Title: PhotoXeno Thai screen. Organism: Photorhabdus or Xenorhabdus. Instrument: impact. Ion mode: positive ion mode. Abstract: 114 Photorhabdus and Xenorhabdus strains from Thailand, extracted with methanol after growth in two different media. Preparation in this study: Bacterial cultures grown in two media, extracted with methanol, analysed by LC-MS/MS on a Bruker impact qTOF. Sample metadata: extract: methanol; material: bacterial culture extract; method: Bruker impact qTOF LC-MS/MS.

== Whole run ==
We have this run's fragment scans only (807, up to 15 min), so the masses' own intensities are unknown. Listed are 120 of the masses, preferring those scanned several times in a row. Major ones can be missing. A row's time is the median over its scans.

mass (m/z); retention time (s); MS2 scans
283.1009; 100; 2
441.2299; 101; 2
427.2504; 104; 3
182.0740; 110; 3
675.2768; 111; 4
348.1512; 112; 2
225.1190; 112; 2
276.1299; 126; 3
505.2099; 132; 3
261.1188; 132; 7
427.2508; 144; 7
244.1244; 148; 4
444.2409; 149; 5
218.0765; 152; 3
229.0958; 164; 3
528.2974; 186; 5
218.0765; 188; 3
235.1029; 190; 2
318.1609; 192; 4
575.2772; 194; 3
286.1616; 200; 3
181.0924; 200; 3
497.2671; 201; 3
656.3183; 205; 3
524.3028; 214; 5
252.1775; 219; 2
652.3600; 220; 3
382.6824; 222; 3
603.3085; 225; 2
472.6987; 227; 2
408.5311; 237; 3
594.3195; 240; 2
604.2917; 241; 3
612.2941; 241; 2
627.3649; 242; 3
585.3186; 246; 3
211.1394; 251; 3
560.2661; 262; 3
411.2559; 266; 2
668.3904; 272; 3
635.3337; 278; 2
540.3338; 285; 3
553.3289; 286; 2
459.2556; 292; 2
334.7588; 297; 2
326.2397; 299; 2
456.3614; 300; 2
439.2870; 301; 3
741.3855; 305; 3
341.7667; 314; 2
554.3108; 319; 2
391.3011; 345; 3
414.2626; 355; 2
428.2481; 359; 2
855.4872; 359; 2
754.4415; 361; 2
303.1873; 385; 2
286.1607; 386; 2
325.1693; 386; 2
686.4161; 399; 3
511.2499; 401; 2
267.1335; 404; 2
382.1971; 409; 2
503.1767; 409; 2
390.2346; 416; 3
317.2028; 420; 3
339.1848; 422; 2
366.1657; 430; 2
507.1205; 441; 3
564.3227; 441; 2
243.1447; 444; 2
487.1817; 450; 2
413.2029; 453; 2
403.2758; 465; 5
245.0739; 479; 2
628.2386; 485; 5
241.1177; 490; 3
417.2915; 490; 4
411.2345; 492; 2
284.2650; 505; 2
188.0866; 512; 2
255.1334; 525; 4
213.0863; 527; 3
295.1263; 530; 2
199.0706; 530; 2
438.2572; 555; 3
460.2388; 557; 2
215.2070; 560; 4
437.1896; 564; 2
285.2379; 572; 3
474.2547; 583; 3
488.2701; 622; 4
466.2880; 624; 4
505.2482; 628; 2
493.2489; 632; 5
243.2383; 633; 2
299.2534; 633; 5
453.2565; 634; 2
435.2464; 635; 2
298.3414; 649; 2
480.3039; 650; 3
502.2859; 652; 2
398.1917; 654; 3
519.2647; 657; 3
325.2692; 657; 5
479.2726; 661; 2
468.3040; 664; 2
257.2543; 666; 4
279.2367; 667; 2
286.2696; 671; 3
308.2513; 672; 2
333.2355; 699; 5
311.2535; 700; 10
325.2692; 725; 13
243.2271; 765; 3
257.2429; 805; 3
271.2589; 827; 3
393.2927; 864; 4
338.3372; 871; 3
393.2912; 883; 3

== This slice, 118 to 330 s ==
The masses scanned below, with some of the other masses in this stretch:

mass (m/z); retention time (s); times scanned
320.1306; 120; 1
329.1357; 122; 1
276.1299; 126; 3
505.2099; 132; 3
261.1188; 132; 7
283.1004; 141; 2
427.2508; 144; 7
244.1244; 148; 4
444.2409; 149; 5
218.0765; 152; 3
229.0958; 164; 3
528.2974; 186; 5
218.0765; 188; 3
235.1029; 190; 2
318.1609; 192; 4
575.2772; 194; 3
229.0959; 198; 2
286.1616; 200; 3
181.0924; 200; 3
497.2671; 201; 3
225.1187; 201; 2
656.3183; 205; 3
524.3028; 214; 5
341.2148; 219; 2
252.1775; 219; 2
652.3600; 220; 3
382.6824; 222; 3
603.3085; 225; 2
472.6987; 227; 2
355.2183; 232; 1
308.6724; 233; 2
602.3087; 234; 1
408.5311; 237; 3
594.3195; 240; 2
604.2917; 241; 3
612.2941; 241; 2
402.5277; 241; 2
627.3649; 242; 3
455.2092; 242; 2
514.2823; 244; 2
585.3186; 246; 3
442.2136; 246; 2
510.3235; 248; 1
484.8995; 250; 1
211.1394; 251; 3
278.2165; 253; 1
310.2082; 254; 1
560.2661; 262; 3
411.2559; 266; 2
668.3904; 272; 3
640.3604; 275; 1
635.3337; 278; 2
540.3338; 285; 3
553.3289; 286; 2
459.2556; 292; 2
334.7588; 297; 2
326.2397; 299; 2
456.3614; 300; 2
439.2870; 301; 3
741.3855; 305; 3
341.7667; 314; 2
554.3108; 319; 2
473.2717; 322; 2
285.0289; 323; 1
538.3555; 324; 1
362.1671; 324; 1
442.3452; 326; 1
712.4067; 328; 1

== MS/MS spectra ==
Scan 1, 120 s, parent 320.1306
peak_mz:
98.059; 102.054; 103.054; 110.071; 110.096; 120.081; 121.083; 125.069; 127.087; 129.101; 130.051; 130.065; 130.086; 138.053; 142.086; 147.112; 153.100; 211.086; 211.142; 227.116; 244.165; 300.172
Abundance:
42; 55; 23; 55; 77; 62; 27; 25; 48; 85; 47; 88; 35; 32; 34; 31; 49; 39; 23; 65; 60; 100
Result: Low-mass fragments fit 110.096 C7H12N+, 102.054 C4H8NO2+. Formula: undetermined. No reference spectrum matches.

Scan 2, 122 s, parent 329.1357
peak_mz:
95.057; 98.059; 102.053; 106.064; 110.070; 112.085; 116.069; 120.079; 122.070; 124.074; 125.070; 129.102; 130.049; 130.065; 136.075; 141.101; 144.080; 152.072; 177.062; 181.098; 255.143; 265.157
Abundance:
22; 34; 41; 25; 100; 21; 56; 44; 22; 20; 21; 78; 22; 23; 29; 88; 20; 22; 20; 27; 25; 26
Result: Low-mass fragments fit 116.069 C5H10NO2+, 102.053 C4H8NO2+. Formula: undetermined. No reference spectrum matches.

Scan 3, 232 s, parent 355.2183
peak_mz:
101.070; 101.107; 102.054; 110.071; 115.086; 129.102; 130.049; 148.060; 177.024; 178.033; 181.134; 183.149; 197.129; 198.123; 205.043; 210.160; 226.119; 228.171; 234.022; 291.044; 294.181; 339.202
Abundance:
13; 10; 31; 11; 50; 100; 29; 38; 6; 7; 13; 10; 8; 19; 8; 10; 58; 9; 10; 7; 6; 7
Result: Low-mass fragments fit 115.086 C5H11N2O+, 102.054 C4H8NO2+, 101.107 C5H13N2+, 101.070 C4H9N2O+. Formula: undetermined. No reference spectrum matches.

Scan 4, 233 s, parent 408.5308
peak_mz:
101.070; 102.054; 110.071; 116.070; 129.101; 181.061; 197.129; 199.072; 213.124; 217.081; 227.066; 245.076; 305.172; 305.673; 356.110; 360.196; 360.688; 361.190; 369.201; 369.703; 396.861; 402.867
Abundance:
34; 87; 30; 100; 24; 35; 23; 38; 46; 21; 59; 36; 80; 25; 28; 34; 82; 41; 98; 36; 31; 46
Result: Low-mass fragments fit 116.070 C5H10NO2+, 102.054 C4H8NO2+, 101.070 C4H9N2O+. Formula: undetermined. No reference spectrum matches.

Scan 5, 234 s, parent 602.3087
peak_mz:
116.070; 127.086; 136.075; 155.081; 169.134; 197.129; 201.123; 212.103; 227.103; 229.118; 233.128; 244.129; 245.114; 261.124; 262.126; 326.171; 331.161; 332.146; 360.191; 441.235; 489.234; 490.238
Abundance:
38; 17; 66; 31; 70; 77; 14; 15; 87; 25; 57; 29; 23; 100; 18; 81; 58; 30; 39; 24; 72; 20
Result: Low-mass fragments fit 116.070 C5H10NO2+. Formula: undetermined. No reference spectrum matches.

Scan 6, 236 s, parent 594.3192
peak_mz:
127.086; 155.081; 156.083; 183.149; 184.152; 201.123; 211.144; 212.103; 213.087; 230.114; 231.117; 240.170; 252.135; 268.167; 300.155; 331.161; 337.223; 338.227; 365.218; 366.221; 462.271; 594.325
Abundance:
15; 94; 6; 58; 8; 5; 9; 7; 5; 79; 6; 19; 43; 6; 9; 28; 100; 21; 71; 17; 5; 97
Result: [M+H]+ of C27H43N7O8; a weak lead is CCC(C)C(NC(=O)C1CCCN1C(=O)CNC(=O)C1CCCN1)C(=O)N1CCCC1C(=O)NC(CC(N)=O)C(=O)O or something close to it.
Peak assignments: 127.086: C6H11N2O+; 155.081: C7H11N2O2+; 183.149: C10H19N2O+; 201.123: C9H17N2O3+; 211.144: C11H19N2O2+; 212.103: C9H14N3O3+; 240.170: C12H22N3O2+; 462.271: C23H36N5O5+; 594.325: precursor

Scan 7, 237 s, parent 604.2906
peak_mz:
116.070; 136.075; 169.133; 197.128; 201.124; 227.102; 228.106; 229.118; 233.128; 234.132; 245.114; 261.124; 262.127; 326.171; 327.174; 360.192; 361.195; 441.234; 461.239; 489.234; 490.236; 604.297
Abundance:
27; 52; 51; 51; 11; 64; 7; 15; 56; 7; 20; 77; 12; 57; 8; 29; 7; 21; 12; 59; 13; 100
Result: [M+H]+ of C29H41N5O9; probably beta-casochemotide-1, CC(C)C(NC(=O)C1CCCN1C(=O)C(N)Cc1ccc(O)cc1)C(=O)NC(CCC(=O)O)C(=O)N1CCCC1C(=O)O or a near isomer.
Peak assignments: 116.070: C5H10NO2+; 136.075: C8H10NO+; 169.133: C9H17N2O+; 197.128: C10H17N2O2+; 201.124: C9H17N2O3+; 227.102: C10H15N2O4+; 229.118: C10H17N2O4+; 489.234: C24H33N4O7+; 604.297: precursor

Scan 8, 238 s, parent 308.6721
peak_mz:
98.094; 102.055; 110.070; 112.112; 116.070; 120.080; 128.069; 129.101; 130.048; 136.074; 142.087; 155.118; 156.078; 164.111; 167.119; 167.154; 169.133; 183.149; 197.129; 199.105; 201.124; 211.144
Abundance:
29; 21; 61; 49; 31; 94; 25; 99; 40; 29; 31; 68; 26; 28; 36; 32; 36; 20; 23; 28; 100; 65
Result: Low-mass fragments fit 102.055 C4H8NO2+, 98.094 C6H12N+. Formula: undetermined. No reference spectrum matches.

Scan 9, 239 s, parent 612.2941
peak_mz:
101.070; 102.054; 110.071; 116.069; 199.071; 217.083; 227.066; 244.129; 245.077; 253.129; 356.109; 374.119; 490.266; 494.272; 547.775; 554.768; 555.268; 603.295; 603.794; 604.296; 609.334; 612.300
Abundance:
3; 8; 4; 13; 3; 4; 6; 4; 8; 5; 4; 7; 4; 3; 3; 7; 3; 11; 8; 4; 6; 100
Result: Low-mass fragments fit 116.069 C5H10NO2+, 102.054 C4H8NO2+, 101.070 C4H9N2O+. Formula: undetermined. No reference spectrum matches.

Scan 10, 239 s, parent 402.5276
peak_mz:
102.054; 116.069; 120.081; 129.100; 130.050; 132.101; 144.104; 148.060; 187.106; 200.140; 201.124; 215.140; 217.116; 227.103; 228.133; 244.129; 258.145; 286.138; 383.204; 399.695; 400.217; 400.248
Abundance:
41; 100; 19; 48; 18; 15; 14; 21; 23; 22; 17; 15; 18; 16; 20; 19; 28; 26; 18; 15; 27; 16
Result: Low-mass fragments fit 116.069 C5H10NO2+, 102.054 C4H8NO2+. Formula: undetermined. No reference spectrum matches.

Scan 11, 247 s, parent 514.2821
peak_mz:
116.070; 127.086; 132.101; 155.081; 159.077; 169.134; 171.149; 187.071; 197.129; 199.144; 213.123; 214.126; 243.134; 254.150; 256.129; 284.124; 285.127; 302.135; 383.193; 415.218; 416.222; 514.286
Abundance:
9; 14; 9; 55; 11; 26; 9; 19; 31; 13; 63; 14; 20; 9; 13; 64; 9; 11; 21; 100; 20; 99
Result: Likely formula C23H39N5O8 ([M+H]+, ion C23H40N5O8+).
Peak assignments: 116.070: C5H10NO2+; 127.086: C6H11N2O+; 132.101: C6H14NO2+; 155.081: C7H11N2O2+; 159.077: C6H11N2O3+; 169.134: C9H17N2O+; 171.149: C9H19N2O+; 187.071: C7H11N2O4+; 197.129: C10H17N2O2+; 199.144: C10H19N2O2+; 213.123: C10H17N2O3+; 284.124: C12H18N3O5+; 302.135: C12H20N3O6+; 415.218: C18H31N4O7+; 514.286: precursor

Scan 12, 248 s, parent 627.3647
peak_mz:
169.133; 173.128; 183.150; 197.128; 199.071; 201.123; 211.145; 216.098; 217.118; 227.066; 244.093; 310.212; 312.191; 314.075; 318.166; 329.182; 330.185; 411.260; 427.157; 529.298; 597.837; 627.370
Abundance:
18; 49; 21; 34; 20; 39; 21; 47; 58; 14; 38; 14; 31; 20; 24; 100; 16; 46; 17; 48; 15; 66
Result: [M+H]+ of C29H50N6O9; a weak lead is CCC(C)C(NC(=O)C1CCCN1C(=O)C(N)C(C)C)C(=O)NC(C(=O)N1CCCC1C(=O)NC(C(=O)O)C(C)O)C(C)O or something close to it.
Possible structures for C29H50N6O9 [M+H]+ (probability): CCC(C)C(NC(=O)C1CCCN1C(=O)C(N)C(C)C)C(=O)NC(C(=O)N1CCCC1C(=O)NC(C(=O)O)C(C)O)C(C)O: 0.29; CC(C)CC(NC(=O)C1CCCN1C(=O)C(N)C(C)C)C(=O)NC(C(=O)N1CCCC1C(=O)NC(C(=O)O)C(C)O)C(C)O (in silico): 0.05; not listed: 0.66
Peak assignments: 169.133: C9H17N2O+; 173.128: C8H17N2O2+; 183.150: C10H19N2O+; 197.128: C10H17N2O2+; 201.123: C9H17N2O3+; 216.098: C8H14N3O4+; 427.157: C16H23N6O8+; 627.370: precursor

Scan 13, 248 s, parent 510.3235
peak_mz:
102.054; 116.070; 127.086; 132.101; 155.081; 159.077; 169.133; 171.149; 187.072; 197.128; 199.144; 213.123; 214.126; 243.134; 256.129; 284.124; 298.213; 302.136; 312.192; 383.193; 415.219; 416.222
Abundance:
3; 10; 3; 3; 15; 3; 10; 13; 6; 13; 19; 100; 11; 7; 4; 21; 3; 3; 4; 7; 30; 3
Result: [M+H]+ of C25H43N5O6; probably CC(C)C(N)C(=O)NC(C(=O)NC(C(=O)N1CCCC1C(=O)N1CCCC1C(=O)O)C(C)C)C(C)C or a near isomer. Class: Polypeptides.
Peak assignments: 116.070: C5H10NO2+; 155.081: C7H11N2O2+; 169.133: C9H17N2O+; 171.149: C9H19N2O+; 187.072: C7H11N2O4+; 197.128: C10H17N2O2+; 199.144: C10H19N2O2+; 213.123: C10H17N2O3+; 284.124: C12H18N3O5+; 312.192: C15H26N3O4+; 383.193: C17H27N4O6+

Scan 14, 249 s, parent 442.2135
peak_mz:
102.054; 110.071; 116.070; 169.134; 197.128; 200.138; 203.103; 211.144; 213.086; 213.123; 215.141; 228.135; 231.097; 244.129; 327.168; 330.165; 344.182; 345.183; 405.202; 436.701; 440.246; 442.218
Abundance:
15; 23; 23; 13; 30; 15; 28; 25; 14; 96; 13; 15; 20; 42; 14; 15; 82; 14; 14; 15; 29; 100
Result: Low-mass fragments fit 169.134 C9H17N2O+, 116.070 C5H10NO2+, 102.054 C4H8NO2+. Tentative formulas, best first: C24H32N3O3S+, score 0.20. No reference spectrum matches.

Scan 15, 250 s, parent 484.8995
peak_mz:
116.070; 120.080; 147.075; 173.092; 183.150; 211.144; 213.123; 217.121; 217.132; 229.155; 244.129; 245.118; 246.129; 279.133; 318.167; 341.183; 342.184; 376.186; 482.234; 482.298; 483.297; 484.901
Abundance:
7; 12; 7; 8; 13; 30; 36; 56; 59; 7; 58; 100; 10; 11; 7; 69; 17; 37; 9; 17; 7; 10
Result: Low-mass fragments fit 116.070 C5H10NO2+. Formula: undetermined. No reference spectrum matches.

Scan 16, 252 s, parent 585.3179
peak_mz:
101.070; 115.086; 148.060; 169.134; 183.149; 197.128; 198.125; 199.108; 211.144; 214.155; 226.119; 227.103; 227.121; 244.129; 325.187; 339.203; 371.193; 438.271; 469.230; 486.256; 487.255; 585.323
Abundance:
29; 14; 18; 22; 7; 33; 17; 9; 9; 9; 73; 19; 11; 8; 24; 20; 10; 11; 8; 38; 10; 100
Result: [M+H]+ of C26H44N6O9; a weak lead is CC(C)CC(NC(=O)C(CCC(N)=O)NC(=O)C1CCCN1C(=O)C(N)C(C)C)C(=O)NC(CCC(=O)O)C(=O)O or something close to it.
Possible structures for C26H44N6O9 [M+H]+ (probability): CC(C)CC(NC(=O)C(CCC(N)=O)NC(=O)C1CCCN1C(=O)C(N)C(C)C)C(=O)NC(CCC(=O)O)C(=O)O: 0.26; not listed: 0.74
Peak assignments: 101.070: C4H9N2O+; 115.086: C5H11N2O+; 169.134: C9H17N2O+; 183.149: C10H19N2O+; 197.128: C10H17N2O2+; 199.108: C9H15N2O3+; 211.144: C11H19N2O2+; 371.193: C16H27N4O6+; 469.230: C21H33N4O8+; 486.256: C21H36N5O8+; 487.255: C25H35N4O6+; 585.323: precursor

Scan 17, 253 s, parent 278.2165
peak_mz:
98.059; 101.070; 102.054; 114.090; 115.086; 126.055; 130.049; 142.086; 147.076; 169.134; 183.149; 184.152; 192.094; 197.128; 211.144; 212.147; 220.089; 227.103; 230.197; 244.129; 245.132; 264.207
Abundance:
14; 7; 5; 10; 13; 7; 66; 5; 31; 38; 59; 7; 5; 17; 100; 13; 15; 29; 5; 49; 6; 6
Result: Low-mass fragments fit 115.086 C5H11N2O+, 101.070 C4H9N2O+. Formula: undetermined. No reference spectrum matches.

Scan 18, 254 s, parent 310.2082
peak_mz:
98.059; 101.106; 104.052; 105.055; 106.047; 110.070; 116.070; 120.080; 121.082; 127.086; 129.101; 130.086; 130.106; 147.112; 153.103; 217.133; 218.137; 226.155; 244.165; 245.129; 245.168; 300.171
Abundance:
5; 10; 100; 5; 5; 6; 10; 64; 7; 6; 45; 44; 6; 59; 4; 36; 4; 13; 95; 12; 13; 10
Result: Low-mass fragments fit 116.070 C5H10NO2+, 101.106 C5H13N2+. Formula: undetermined. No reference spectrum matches.

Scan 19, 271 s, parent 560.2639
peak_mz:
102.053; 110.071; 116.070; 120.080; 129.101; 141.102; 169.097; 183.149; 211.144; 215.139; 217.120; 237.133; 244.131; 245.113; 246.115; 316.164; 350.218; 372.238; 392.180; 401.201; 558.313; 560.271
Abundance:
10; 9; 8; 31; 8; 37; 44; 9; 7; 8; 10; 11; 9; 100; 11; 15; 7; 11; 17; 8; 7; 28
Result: [M+H]+ of C27H37N5O8; a weak lead is CC(N)C(=O)N1CCCC1C(=O)NC(Cc1ccccc1)C(=O)N1CCCC1C(=O)NC(CCC(=O)O)C(=O)O or something close to it. Class: Polypeptides.
Peak assignments: 110.071: C5H8N3+; 116.070: C5H10NO2+; 129.101: C6H13N2O+; 141.102: C7H13N2O+; 169.097: C8H13N2O2+; 183.149: C10H19N2O+; 215.139: C10H19N2O3+; 244.131: C15H18NO2+; 560.271: precursor

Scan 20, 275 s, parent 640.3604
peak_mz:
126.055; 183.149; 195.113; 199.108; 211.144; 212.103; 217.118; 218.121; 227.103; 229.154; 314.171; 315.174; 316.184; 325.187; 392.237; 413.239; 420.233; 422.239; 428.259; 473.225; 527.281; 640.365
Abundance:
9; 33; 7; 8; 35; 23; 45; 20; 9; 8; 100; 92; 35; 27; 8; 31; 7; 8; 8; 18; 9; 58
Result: Likely formula C29H49N7O9 ([M+H]+, ion C29H50N7O9+). Class: Polypeptides.
Peak assignments: 126.055: C6H8NO2+; 183.149: C10H19N2O+; 195.113: C10H15N2O2+; 199.108: C9H15N2O3+; 211.144: C11H19N2O2+; 229.154: C11H21N2O3+; 473.225: C20H33N4O9+; 640.365: precursor

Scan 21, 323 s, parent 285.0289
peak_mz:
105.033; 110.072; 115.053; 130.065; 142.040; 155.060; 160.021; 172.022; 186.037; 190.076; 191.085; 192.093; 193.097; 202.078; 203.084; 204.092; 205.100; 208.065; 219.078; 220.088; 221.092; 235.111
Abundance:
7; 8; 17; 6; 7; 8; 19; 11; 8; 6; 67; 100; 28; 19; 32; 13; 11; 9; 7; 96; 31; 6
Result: Reads as calcium adduct ion (CaC10H14N2O3Cl+).

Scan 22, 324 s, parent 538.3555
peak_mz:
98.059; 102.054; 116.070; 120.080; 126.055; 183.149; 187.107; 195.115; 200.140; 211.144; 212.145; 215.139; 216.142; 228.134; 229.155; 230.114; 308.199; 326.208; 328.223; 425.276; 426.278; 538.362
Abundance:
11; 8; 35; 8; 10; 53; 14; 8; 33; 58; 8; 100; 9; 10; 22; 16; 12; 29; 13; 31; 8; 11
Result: Low-mass fragments fit 116.070 C5H10NO2+, 102.054 C4H8NO2+. Formula: undetermined. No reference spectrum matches.

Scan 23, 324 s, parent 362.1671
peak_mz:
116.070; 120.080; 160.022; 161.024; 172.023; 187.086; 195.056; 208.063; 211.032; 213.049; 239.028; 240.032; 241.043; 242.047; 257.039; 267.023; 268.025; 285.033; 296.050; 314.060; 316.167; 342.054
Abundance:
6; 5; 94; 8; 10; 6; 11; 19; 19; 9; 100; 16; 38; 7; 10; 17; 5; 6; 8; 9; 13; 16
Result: Best ion formula, uncertain: C18H24N3O5+. A better scan would help confirm this. Some main peaks are unassigned, so the spectrum may be mixed.

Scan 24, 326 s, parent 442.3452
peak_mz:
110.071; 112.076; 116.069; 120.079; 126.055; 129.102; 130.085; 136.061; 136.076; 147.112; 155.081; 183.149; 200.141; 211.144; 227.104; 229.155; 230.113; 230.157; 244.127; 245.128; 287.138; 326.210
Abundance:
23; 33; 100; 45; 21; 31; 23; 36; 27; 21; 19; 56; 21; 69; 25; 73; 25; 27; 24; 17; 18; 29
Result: Low-mass fragments fit 116.069 C5H10NO2+. Formula: undetermined. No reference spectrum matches.

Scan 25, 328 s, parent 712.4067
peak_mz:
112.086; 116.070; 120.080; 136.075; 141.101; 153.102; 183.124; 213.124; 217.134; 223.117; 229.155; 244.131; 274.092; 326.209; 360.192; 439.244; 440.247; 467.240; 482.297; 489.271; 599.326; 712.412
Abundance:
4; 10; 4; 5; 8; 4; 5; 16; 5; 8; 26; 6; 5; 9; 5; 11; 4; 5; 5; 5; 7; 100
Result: Low-mass fragments fit 116.070 C5H10NO2+. Formula: undetermined. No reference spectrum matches.

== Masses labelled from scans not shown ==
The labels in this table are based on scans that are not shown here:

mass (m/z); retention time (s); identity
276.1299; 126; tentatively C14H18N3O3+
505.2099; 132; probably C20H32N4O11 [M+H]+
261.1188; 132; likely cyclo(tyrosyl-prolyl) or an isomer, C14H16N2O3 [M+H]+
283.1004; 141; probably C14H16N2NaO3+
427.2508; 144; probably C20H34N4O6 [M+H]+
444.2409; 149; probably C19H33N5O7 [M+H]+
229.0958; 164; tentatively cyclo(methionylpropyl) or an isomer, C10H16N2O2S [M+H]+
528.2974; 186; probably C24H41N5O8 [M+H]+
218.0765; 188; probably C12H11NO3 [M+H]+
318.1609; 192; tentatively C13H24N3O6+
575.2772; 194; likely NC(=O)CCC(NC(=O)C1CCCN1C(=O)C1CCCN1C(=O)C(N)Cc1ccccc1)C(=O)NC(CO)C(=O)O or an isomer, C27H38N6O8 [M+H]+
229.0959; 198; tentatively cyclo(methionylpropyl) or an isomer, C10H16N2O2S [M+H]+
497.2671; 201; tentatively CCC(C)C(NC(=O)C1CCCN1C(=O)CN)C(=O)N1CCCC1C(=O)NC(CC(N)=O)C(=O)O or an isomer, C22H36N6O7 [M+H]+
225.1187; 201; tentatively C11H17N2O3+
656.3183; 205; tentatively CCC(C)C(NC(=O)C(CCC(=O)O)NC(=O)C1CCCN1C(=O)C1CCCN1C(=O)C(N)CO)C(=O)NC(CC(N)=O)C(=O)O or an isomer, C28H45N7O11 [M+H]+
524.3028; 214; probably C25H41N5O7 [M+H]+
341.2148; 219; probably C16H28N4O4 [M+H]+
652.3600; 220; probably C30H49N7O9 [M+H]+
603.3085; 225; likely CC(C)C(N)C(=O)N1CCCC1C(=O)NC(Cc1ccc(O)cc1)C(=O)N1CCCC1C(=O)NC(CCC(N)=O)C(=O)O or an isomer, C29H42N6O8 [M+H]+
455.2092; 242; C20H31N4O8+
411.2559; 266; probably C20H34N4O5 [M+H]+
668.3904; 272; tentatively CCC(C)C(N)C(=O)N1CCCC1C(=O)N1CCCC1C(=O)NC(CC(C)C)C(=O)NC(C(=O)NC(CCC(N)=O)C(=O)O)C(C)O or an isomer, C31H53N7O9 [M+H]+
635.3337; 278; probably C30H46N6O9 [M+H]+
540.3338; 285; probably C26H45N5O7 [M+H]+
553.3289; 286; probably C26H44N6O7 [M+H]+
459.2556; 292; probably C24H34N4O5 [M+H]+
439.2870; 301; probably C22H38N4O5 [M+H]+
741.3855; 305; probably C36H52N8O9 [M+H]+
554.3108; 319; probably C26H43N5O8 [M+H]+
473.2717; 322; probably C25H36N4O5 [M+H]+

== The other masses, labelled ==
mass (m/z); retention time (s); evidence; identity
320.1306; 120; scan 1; unknown
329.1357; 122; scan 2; unknown
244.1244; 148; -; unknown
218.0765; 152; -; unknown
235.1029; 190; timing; probably [M+NH4]+ of the molecule that gives 218.0765 (C12H11NO3)
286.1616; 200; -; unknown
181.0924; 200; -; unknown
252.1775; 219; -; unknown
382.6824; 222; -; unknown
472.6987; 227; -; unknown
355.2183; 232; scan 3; unknown
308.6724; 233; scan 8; unknown
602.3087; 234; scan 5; unknown
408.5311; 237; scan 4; unknown
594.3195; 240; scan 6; tentatively CCC(C)C(NC(=O)C1CCCN1C(=O)CNC(=O)C1CCCN1)C(=O)N1CCCC1C(=O)NC(CC(N)=O)C(=O)O or an isomer, C27H43N7O8 [M+H]+
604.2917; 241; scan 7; likely beta-casochemotide-1 or an isomer, C29H41N5O9 [M+H]+
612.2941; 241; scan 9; unknown
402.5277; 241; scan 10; unknown
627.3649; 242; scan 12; tentatively CCC(C)C(NC(=O)C1CCCN1C(=O)C(N)C(C)C)C(=O)NC(C(=O)N1CCCC1C(=O)NC(C(=O)O)C(C)O)C(C)O or an isomer, C29H50N6O9 [M+H]+
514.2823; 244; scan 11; probably C23H39N5O8 [M+H]+
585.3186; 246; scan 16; tentatively CC(C)CC(NC(=O)C(CCC(N)=O)NC(=O)C1CCCN1C(=O)C(N)C(C)C)C(=O)NC(CCC(=O)O)C(=O)O or an isomer, C26H44N6O9 [M+H]+
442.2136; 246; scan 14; unknown
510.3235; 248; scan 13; likely CC(C)C(N)C(=O)NC(C(=O)NC(C(=O)N1CCCC1C(=O)N1CCCC1C(=O)O)C(C)C)C(C)C or an isomer, C25H43N5O6 [M+H]+
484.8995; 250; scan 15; unknown
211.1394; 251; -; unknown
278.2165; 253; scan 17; unknown
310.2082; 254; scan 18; unknown
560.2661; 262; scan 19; tentatively CC(N)C(=O)N1CCCC1C(=O)NC(Cc1ccccc1)C(=O)N1CCCC1C(=O)NC(CCC(=O)O)C(=O)O or an isomer, C27H37N5O8 [M+H]+
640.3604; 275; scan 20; probably C29H49N7O9 [M+H]+
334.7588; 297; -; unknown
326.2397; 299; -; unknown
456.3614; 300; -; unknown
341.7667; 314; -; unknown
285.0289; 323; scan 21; probably a calcium adduct ion
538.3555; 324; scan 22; unknown
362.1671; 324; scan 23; tentatively C18H24N3O5+ (the spectrum may be mixed)
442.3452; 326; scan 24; unknown
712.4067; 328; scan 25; unknown

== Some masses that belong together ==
- At 188 s, 2 masses probably come from one molecule, C12H11NO3: 218.0765 [M+H]+ and 235.1029 [M+NH4]+.